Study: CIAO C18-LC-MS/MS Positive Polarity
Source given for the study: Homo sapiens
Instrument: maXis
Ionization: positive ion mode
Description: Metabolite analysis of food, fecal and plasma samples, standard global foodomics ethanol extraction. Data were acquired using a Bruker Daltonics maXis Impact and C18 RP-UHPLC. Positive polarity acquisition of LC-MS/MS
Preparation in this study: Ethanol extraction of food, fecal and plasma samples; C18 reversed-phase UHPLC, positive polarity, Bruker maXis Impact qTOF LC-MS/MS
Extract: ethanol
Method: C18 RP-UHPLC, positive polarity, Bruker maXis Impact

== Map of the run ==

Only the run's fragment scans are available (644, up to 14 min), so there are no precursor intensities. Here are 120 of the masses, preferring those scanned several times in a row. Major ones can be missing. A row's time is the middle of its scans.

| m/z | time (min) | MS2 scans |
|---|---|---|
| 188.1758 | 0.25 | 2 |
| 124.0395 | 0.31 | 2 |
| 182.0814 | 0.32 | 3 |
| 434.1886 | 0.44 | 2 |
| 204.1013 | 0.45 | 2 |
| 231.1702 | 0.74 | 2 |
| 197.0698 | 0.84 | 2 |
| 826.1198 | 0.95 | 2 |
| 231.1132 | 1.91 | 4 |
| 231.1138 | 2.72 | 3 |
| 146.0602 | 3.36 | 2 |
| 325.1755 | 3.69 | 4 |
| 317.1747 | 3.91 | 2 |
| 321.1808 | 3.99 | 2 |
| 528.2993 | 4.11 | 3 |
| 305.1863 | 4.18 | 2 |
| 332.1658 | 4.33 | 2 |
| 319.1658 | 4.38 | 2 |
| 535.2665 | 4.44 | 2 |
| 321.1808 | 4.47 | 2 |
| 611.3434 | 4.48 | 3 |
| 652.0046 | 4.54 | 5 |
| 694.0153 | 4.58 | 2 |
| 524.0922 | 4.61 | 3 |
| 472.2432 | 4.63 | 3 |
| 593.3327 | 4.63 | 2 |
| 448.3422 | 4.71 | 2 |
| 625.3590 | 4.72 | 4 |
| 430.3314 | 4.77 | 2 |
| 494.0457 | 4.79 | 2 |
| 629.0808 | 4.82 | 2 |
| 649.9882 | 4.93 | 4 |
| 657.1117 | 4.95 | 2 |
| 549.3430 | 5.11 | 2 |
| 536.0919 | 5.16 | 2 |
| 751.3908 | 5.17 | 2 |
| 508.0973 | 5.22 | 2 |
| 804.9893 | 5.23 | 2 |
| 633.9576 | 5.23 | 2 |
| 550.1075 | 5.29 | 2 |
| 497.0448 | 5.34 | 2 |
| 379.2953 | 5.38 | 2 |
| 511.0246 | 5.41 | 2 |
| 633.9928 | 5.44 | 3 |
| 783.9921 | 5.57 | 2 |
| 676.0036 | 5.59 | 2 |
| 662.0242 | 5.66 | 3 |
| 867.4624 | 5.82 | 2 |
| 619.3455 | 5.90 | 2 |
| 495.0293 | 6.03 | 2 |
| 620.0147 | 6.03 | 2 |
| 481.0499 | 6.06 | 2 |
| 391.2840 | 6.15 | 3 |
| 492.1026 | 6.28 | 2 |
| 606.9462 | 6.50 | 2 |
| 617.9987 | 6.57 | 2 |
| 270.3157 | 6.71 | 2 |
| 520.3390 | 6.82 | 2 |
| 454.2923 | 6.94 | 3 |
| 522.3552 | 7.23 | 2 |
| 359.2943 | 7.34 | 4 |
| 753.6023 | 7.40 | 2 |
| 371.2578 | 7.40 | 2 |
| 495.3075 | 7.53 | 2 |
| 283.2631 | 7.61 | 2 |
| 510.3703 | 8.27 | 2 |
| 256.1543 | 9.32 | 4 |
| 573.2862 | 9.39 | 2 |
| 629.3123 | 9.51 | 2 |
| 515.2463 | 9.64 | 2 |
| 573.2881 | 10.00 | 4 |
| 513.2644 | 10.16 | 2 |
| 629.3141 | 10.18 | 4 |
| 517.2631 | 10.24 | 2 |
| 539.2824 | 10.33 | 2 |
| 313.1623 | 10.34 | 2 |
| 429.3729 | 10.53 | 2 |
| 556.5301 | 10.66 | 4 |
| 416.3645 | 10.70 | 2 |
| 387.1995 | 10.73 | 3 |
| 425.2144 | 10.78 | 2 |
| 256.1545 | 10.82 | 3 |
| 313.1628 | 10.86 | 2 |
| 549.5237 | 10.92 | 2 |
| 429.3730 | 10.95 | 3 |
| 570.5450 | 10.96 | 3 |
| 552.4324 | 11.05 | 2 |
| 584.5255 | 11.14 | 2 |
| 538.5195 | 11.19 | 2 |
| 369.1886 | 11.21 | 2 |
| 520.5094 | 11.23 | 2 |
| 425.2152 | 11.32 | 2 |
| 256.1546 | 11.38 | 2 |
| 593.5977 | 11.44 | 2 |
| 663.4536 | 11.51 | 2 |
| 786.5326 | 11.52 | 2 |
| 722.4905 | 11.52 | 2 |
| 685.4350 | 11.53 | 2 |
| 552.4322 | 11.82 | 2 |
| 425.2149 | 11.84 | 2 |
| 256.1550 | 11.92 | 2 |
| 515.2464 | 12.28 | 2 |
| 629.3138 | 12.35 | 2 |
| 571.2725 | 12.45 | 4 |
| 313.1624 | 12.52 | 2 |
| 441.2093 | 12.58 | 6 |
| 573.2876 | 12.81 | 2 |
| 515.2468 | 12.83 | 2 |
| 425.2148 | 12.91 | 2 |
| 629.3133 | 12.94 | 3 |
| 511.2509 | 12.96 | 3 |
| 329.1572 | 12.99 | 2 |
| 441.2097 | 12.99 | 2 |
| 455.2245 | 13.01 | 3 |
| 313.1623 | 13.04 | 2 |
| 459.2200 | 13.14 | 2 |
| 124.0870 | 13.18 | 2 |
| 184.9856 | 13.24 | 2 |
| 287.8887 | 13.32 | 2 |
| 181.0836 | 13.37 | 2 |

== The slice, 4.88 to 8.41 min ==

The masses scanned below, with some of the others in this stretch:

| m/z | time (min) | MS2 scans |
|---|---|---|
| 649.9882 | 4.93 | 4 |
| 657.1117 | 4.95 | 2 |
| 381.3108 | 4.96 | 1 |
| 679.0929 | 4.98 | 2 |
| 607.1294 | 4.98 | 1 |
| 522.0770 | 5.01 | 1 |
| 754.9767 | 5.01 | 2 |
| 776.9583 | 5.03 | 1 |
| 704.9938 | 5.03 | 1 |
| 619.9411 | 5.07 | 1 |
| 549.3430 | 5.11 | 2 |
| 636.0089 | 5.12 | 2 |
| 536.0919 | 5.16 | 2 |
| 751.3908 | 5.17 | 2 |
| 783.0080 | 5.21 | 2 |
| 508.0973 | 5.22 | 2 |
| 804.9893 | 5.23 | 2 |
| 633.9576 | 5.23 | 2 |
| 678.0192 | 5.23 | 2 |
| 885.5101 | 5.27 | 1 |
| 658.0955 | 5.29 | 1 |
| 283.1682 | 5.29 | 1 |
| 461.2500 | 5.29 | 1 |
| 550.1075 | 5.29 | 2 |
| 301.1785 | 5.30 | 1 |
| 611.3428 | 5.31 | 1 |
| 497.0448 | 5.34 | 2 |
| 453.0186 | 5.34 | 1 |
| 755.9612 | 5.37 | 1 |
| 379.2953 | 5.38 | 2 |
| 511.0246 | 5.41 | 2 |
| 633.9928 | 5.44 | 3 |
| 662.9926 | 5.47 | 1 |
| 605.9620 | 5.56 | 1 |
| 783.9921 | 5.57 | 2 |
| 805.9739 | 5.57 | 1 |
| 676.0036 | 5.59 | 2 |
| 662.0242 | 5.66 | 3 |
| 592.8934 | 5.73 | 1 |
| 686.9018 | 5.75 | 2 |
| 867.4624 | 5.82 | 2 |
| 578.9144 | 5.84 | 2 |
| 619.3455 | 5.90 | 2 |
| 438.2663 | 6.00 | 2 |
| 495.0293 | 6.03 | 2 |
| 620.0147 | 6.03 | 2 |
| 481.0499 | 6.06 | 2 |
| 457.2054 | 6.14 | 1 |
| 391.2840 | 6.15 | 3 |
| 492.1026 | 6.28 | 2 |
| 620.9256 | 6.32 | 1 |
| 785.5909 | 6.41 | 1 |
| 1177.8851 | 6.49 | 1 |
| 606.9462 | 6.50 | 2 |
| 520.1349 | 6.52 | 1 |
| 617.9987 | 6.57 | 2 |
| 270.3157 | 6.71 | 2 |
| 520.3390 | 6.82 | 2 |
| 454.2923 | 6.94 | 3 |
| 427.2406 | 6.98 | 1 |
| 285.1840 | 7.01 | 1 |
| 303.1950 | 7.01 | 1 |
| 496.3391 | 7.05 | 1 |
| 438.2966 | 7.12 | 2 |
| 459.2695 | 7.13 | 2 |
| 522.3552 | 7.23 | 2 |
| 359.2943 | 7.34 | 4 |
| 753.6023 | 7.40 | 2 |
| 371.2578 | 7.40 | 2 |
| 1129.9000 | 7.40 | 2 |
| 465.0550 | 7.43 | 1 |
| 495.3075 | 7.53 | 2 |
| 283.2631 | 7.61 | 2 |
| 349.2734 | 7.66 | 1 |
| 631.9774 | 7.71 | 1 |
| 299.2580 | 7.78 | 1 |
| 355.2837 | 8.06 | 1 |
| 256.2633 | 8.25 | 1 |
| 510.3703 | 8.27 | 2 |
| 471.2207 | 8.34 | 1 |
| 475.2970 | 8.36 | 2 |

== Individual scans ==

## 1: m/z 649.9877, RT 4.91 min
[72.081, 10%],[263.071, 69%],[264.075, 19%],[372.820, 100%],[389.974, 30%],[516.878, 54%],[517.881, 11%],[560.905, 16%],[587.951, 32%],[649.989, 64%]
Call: By mass alone: 72.081 C4H10N+. Formula: undetermined. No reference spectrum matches.

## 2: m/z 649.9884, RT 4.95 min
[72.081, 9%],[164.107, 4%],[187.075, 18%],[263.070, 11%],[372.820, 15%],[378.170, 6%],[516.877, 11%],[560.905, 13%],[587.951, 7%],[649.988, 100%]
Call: By mass alone: 72.081 C4H10N+. Formula: undetermined. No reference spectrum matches.

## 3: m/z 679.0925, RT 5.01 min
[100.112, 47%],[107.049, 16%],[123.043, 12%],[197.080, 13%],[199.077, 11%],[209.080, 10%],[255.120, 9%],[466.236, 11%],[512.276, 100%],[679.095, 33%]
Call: By mass alone: 107.049 C7H7O+, 100.112 C6H14N+. Formula: undetermined. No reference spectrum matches.

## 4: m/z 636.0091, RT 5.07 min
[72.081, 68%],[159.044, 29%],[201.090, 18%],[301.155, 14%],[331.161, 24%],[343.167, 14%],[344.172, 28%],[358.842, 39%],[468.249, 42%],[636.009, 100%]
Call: By mass alone: 72.081 C4H10N+. Formula: undetermined. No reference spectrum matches.

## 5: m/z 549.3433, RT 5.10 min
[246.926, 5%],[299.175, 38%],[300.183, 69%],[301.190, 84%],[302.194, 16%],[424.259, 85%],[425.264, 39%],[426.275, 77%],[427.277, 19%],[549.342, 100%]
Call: Likely formula C32H44N4O4 ([M+H]+, ion C32H45N4O4+). Likely class: Tetrapyrroles and derivatives.
Fragment ions:
299.175: C18H23N2O2+
300.183: C18H24N2O2+•
301.190: C18H25N2O2+
424.259: C25H34N3O3+
426.275: C25H36N3O3+
549.342: C32H45N4O4+ (precursor)

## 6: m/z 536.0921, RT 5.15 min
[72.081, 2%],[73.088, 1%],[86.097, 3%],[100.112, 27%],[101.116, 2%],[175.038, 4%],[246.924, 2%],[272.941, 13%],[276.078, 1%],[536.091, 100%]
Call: By mass alone: 100.112 C6H14N+, 86.097 C5H12N+, 72.081 C4H10N+. Formula: undetermined. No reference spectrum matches.

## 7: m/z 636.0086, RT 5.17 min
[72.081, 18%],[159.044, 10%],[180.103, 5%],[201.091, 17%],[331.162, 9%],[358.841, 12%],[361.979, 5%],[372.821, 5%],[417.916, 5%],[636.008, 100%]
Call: By mass alone: 72.081 C4H10N+. Formula: undetermined. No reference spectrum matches.

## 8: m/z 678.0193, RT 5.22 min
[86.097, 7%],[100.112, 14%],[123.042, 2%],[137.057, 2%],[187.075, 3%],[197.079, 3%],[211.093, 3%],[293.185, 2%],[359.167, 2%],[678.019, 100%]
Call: By mass alone: 100.112 C6H14N+, 86.097 C5H12N+. Possible markers: 86.097 (leucine or isoleucine immonium). Formula: undetermined. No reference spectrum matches.

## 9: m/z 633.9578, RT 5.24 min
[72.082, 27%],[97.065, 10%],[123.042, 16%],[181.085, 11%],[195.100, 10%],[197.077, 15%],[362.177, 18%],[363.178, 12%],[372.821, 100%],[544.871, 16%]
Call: By mass alone: 97.065 C6H9O+, 72.082 C4H10N+. Formula: undetermined. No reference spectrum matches.

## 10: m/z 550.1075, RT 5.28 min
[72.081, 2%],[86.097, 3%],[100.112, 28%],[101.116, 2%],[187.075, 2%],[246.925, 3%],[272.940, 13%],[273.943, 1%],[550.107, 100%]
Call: By mass alone: 100.112 C6H14N+, 86.097 C5H12N+, 72.081 C4H10N+. Formula: undetermined. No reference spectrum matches.

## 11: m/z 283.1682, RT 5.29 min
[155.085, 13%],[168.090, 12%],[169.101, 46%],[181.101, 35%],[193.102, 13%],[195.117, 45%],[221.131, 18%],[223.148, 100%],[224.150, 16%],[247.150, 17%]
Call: Neutral losses: C2H4O2 to 223.148. Tentative formulas, best first: C19H23O2+ 0.55. Assuming C19H23O2+: assigned product ions: 223.148 C17H19+, 195.117 C15H15+, 193.102 C15H13+, 181.101 C14H13+, 169.101 C13H13+, 155.085 C12H11+. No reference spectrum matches.

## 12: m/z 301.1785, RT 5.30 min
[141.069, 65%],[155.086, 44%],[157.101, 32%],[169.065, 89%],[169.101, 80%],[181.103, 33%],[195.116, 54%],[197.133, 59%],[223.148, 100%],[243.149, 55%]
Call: Tentative composition C19H25O3+. This scan alone may not settle the call.
Fragment ions:
141.069: C11H9+
155.086: C12H11+
157.101: C12H13+
169.065: C12H9O+
169.101: C13H13+
197.133: C15H17+
223.148: C17H19+ (loss of C2H6O3)
Chance of each structure for C19H24O3 [M+H]+:
11% Sageone, CC(C)c1cc2c(c(O)c1O)C1=C(CC2)C(C)(C)CCC1=O
5% CC1CCCC2(C)C1=C(O)C(=O)c1cc(C(C)C)c(O)cc12
3% Cc1cc2c(cc(O)c1=O)C1(C=O)CCCC(C)(C)C1CC2
3% CC(C)C1=C(O)C2=C(C(=O)C1=O)C1CCCC(C)(C)C1C=C2
78% other

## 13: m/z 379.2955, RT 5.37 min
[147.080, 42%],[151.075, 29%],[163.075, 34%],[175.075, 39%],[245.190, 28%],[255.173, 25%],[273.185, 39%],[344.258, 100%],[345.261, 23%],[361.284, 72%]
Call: Tentative composition C22H39N2O3+.
Fragment ions:
147.080: C10H11O+
151.075: C9H11O2+
163.075: C10H11O2+
175.075: C11H11O2+
245.190: C17H25O+
344.258: C22H34NO2+ (loss of H2O + NH3)
361.284: C22H37N2O2+ (loss of H2O)

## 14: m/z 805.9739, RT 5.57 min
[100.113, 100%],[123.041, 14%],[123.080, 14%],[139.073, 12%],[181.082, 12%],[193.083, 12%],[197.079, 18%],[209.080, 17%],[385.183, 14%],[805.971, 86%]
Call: By mass alone: 100.113 C6H14N+. Formula: undetermined. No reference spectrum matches.

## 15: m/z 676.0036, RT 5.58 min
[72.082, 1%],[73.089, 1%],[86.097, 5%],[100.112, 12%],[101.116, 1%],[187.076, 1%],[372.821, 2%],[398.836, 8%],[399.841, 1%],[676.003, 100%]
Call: By mass alone: 100.112 C6H14N+, 86.097 C5H12N+, 72.082 C4H10N+. Possible markers: 86.097 (leucine or isoleucine immonium). Formula: undetermined. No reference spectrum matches.

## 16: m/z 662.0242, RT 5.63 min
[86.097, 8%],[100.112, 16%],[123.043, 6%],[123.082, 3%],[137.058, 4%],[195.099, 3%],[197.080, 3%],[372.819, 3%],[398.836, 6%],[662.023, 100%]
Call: By mass alone: 100.112 C6H14N+, 86.097 C5H12N+. Possible markers: 86.097 (leucine or isoleucine immonium). Formula: undetermined. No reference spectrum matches.

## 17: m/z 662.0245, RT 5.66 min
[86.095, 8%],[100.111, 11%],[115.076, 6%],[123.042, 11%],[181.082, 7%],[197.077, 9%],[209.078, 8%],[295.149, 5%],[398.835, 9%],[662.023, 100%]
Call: By mass alone: 115.076 C6H11O2+, 100.111 C6H14N+. Formula: undetermined. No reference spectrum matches.

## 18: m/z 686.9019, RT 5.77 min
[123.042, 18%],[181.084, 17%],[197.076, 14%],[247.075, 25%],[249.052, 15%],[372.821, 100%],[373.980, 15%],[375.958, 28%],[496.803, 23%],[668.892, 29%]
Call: Neutral losses: H2O to 668.892. Formula: undetermined. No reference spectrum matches.

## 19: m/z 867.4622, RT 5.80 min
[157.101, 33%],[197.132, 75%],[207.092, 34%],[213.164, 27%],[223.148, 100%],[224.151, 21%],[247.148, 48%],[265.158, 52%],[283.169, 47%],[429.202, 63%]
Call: By mass alone: 157.101 C12H13+. Formula: undetermined. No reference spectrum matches.

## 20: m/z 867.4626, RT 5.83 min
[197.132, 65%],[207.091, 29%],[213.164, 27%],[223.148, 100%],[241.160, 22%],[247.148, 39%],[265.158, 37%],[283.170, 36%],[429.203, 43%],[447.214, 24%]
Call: Formula: undetermined. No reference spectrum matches.

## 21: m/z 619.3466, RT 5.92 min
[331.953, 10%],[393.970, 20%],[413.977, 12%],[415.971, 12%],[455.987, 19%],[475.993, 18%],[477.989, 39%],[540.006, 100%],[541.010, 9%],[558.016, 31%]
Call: Tentative composition C33H48N4NaO6+. This scan alone may not settle the call. Some main peaks are unassigned, so the spectrum may be mixed.

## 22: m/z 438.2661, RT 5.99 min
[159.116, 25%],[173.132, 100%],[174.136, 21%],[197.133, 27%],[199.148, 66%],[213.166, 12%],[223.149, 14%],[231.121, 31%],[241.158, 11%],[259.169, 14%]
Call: Likely formula C24H36O4S ([M+NH4]+, ion C24H40NO4S+).
Fragment ions:
159.116: C12H15+
173.132: C13H17+
197.133: C15H17+
199.148: C15H19+
223.149: C17H19+
231.121: C15H19S+
259.169: C17H23O2+
Chance of each structure for C24H36O4S [M+NH4]+:
15% CCC(C)C(=O)OC1CC(C)C=C2C=CC(C)C(CCC3CC(S)CC(=O)O3)C21 (in silico)
85% other

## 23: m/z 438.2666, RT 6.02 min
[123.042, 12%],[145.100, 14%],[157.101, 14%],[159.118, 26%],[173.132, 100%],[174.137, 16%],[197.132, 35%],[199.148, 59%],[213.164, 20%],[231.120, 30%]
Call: Likely formula C24H36O4S ([M+NH4]+, ion C24H40NO4S+).
Fragment ions:
157.101: C12H13+
159.118: C12H15+
173.132: C13H17+
197.132: C15H17+
199.148: C15H19+
213.164: C16H21+
231.120: C15H19S+
Chance of each structure for C24H36O4S [M+NH4]+:
15% CCC(C)C(=O)OC1CC(C)C=C2C=CC(C)C(CCC3CC(S)CC(=O)O3)C21 (in silico)
85% other

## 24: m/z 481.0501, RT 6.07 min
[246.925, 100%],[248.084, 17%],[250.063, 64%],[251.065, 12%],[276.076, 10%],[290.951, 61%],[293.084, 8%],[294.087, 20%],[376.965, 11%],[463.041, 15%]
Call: Neutral losses: H2O to 463.041. Tentative formulas, best first: C12H20N4NaO11P2+ 0.39. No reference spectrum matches.

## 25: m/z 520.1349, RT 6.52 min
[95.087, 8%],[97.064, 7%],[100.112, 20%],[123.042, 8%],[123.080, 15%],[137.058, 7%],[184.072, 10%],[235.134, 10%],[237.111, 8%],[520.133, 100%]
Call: By mass alone: 100.112 C6H14N+. Formula: undetermined. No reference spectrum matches.

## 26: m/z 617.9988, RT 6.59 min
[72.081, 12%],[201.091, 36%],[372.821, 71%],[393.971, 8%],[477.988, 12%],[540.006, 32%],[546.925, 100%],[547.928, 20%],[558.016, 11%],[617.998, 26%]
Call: Reads as inorganic or metal-containing ion.

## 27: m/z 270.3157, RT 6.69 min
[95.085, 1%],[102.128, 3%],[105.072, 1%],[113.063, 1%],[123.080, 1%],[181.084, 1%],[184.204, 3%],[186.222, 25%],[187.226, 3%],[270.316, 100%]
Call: Composition C18H40N+; not identified further. This scan alone may not settle the call.
Fragment ions:
102.128: C6H16N+
186.222: C12H28N+ (loss of C6H12)
270.316: C18H40N+ (precursor)

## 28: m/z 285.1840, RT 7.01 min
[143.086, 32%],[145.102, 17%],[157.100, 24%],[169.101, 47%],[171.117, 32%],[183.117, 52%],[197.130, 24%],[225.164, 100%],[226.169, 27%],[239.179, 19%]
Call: Composition C19H25O2+; not identified further.
Fragment ions:
143.086: C11H11+
145.102: C11H13+
157.100: C12H13+
169.101: C13H13+
171.117: C13H15+
183.117: C14H15+
225.164: C17H21+ (loss of C2H4O2)
239.179: C18H23+ (loss of CH2O2)
Chance of each structure:
6% Monacolin J, CC1C=C2C=CC(C)C(CCC3CC(O)CC(=O)O3)C2C(O)C1 as [M+H-2H2O]+
4% Cc1ccc2c(c1CCC1CC(O)CC(=O)O1)CCC(C)C2 as [M+H-H2O]+
90% other

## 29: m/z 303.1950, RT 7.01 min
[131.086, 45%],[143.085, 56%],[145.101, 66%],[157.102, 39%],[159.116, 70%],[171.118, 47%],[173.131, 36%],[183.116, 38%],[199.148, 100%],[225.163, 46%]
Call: Likely formula C19H26O3 ([M+H]+, ion C19H27O3+).
Fragment ions:
131.086: C10H11+
143.085: C11H11+
145.101: C11H13+
157.102: C12H13+
183.116: C14H15+
199.148: C15H19+
Chance of each structure:
5% CC1C=C2C=CC(C)C(CCC3CC(=O)CC(=O)O3)C2CC1 as [M+H]+ (in silico)
4% CC1C=C2C=CC(C)C(CCC3CC=CC(=O)O3)C2C(O)C1 as [M+H]+
4% Monacolin J, CC1C=C2C=CC(C)C(CCC3CC(O)CC(=O)O3)C2C(O)C1 as [M+H-H2O]+
3% CC1C=CC2=CC(C)(O)CCC2C1CCC1CC=CC(=O)O1 as [M+H]+ (in silico)
84% other

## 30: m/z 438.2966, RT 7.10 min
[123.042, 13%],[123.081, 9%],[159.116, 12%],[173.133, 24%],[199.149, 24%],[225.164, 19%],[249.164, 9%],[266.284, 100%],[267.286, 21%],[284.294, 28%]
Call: A weak lead: LPE O-16:1, C21H44NO6P, [M+H]+.
Fragment ions:
173.133: C13H17+
199.149: C15H19+
225.164: C17H21+
266.284: C18H36N+
284.294: C18H38NO+

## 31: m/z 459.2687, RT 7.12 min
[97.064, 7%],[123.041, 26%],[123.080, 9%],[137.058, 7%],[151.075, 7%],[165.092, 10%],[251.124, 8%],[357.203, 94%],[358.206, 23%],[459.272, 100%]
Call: Formula: undetermined. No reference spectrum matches.

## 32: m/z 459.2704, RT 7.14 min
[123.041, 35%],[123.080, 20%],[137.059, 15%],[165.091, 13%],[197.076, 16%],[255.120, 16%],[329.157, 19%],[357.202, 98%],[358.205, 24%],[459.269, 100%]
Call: Formula: undetermined. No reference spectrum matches.

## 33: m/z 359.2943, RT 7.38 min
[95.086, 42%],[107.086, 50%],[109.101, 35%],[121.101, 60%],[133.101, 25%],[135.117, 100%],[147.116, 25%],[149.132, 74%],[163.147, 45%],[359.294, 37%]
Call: Tentatively Lithocholic acid, CC(CCC(=O)O)C1CCC2C3CCC4CC(O)CCC4(C)C3CCC12C (C24H40O3, [M+H-H2O]+). Likely class: Steroids and steroid derivatives.
Fragment ions:
95.086: C7H11+
107.086: C8H11+
109.101: C8H13+
121.101: C9H13+
133.101: C10H13+
135.117: C10H15+
147.116: C11H15+
149.132: C11H17+
163.147: C12H19+
359.294: C24H39O2+ (precursor)
Chance of each structure for C24H40O3 [M+H-H2O]+:
60% Lithocholic acid, CC(CCC(=O)O)C1CCC2C3CCC4CC(O)CCC4(C)C3CCC12C
4% CC(CCC(=O)O)C1CCC2C3CCC4CCCC(O)C4(C)C3CCC12C
3% 7alpha-Hydroxy-5beta-cholan-24-oic Acid, CC(CCC(=O)O)C1CCC2C3C(O)CC4CCCCC4(C)C3CCC12C
33% other

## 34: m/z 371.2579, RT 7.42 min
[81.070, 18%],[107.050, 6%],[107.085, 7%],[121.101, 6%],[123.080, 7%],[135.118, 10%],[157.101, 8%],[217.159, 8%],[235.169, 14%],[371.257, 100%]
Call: Likely formula C24H34O3 ([M+H]+, ion C24H35O3+). Likely class: Steroids and steroid derivatives.
Fragment ions:
81.070: C6H9+
107.050: C7H7O+
107.085: C8H11+
121.101: C9H13+
135.118: C10H15+
157.101: C12H13+
217.159: C15H21O+
235.169: C15H23O2+
371.257: C24H35O3+ (precursor)
Chance of each structure for C24H34O3 [M+H]+:
11% CC(CCC(=O)O)C1CCC2C3C(=O)C=C4C=CCCC4(C)C3CCC12C (in silico)
10% CC12CCC(O)CC1=CC(=O)C1C2CCC2(C)C1CC(O)C2C1=CCCC1
6% CC(CCC(=O)O)C1CCC2C3=CC=C4CC(=O)CCC4(C)C3CCC21C
73% other

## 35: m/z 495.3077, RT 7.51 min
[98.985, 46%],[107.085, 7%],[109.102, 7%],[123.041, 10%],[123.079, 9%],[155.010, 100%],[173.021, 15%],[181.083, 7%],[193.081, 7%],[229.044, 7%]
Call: Likely formula C24H47O8P ([M+H]+, ion C24H48O8P+). Likely class: Glycerophospholipids. This scan alone may not settle the call.
Fragment ions:
98.985: H4O4P+
107.085: C8H11+
109.102: C8H13+
155.010: C3H8O5P+
173.021: C3H10O6P+

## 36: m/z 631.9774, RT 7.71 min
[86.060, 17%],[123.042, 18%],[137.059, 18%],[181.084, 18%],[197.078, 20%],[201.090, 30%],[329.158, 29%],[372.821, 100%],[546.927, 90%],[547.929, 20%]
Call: By mass alone: 86.060 C4H8NO+. Formula: undetermined. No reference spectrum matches.

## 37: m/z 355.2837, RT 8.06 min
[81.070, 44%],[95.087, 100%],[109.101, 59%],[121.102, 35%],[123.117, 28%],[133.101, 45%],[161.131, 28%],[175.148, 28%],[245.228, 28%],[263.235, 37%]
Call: Likely formula C21H38O4 ([M+H]+, ion C21H39O4+). Likely class: Fatty Acyls.
Fragment ions:
81.070: C6H9+
95.087: C7H11+
109.101: C8H13+
121.102: C9H13+
123.117: C9H15+
133.101: C10H13+
175.148: C13H19+
245.228: C18H29+

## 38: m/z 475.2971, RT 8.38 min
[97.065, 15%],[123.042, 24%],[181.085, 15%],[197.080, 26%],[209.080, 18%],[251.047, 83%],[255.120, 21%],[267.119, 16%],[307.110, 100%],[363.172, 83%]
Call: Likely formula C28H43O4P ([M+H]+, ion C28H44O4P+). This scan alone may not settle the call.
Fragment ions:
97.065: C6H9O+
251.047: C12H12O4P+
307.110: C16H20O4P+
363.172: C20H28O4P+
Chance of each structure for C28H43O4P [M+H]+:
36% bis(2,4-ditert-butylphenyl) hydrogen phosphate, CC(C)(C)c1ccc(OP(=O)(O)Oc2ccc(C(C)(C)C)cc2C(C)(C)C)c(C(C)(C)C)c1
5% bis(2,6-ditert-butylphenyl) hydrogen phosphate, CC(C)(C)c1cccc(C(C)(C)C)c1OP(=O)(O)Oc1c(C(C)(C)C)cccc1C(C)(C)C
3% bis(4-tert-butylphenyl) 2-ethylhexyl phosphate, CCCCC(CC)COP(=O)(Oc1ccc(C(C)(C)C)cc1)Oc1ccc(C(C)(C)C)cc1
3% CC(C)(C)CC(C)(C)c1ccc(OP(=O)(O)Oc2ccc(C(C)(C)CC(C)(C)C)cc2)cc1
53% other

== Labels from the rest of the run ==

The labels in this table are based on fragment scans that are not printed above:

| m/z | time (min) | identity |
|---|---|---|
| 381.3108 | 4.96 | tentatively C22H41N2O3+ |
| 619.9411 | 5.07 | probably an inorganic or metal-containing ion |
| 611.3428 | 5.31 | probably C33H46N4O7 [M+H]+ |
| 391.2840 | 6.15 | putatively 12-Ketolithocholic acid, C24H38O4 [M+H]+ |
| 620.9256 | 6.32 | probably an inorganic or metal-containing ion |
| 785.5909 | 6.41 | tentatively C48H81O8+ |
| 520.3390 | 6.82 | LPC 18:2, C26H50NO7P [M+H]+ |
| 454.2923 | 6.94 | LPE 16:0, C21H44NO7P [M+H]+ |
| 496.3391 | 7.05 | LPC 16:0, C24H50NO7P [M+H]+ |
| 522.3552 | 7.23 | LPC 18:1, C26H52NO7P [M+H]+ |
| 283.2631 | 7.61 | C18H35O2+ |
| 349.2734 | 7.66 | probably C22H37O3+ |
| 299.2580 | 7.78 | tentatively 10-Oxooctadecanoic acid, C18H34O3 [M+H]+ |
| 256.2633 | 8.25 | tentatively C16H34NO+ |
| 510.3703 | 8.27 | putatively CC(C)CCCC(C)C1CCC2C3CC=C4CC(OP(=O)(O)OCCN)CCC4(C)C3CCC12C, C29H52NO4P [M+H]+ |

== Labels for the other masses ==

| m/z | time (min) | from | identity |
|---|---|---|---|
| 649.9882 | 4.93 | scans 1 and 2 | not assigned |
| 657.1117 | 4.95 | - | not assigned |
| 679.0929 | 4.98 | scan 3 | not assigned |
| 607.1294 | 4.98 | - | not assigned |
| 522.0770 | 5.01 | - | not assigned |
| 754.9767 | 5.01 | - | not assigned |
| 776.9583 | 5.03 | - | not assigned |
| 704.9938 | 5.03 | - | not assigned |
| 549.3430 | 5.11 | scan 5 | probably C32H44N4O4 [M+H]+ |
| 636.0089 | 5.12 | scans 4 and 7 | not assigned |
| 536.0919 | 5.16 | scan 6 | not assigned |
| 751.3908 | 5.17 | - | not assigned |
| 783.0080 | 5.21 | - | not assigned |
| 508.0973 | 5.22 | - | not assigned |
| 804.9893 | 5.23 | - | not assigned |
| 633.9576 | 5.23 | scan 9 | not assigned |
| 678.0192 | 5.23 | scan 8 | not assigned |
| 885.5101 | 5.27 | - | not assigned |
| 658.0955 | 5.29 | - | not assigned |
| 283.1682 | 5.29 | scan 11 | not assigned |
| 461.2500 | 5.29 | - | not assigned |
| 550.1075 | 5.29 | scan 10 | not assigned |
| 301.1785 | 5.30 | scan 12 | tentatively C19H25O3+ |
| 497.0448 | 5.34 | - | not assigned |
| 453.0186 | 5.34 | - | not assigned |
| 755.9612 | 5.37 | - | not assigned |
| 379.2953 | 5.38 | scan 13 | tentatively C22H39N2O3+ |
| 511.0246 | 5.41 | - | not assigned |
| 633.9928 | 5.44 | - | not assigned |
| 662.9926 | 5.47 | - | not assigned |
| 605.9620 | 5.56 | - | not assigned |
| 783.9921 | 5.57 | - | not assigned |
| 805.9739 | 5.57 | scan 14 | not assigned |
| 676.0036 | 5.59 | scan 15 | not assigned |
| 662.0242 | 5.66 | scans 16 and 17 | not assigned |
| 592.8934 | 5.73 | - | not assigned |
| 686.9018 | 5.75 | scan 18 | not assigned |
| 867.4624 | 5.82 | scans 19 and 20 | not assigned |
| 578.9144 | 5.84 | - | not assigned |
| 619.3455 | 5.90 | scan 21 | tentatively C33H48N4NaO6+ (the spectrum may be mixed) |
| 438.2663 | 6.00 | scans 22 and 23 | probably C24H36O4S [M+NH4]+ |
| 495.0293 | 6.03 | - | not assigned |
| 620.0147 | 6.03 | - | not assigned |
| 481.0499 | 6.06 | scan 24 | not assigned |
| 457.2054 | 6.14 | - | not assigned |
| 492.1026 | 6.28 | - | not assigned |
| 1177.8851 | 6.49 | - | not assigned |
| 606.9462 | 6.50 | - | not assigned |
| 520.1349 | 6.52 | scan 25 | not assigned |
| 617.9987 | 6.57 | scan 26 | probably an inorganic or metal-containing ion |
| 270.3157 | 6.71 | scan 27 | probably C18H40N+ |
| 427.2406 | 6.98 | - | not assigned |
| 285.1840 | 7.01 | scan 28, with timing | probably [M+H-H2O]+ of the molecule that gives 303.1950 (C19H26O3) |
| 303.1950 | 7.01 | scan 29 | probably C19H26O3 [M+H]+ |
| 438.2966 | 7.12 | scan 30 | tentatively LPE O-16:1, C21H44NO6P [M+H]+ |
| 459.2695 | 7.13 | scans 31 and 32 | not assigned |
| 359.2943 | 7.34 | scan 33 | tentatively Lithocholic acid, C24H40O3 [M+H-H2O]+ |
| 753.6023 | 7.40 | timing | probably [2M+H]+ of the molecule that gives 359.2943 (tentatively Lithocholic acid) |
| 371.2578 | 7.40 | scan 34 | probably C24H34O3 [M+H]+ |
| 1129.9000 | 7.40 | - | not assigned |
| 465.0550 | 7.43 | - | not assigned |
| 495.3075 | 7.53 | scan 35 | probably C24H47O8P [M+H]+ |
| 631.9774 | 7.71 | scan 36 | not assigned |
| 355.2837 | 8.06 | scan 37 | probably C21H38O4 [M+H]+ |
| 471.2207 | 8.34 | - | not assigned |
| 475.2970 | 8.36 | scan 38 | probably C28H43O4P [M+H]+ |

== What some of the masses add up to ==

- At 7.01 min, 2 masses probably come from one molecule, C19H26O3: 303.1950 [M+H]+ and 285.1840 [M+H-H2O]+.
- At 7.34 min, 2 masses probably come from one molecule, tentatively Lithocholic acid (C24H40O3): 359.2943 [M+H-H2O]+ and 753.6023 [2M+H]+.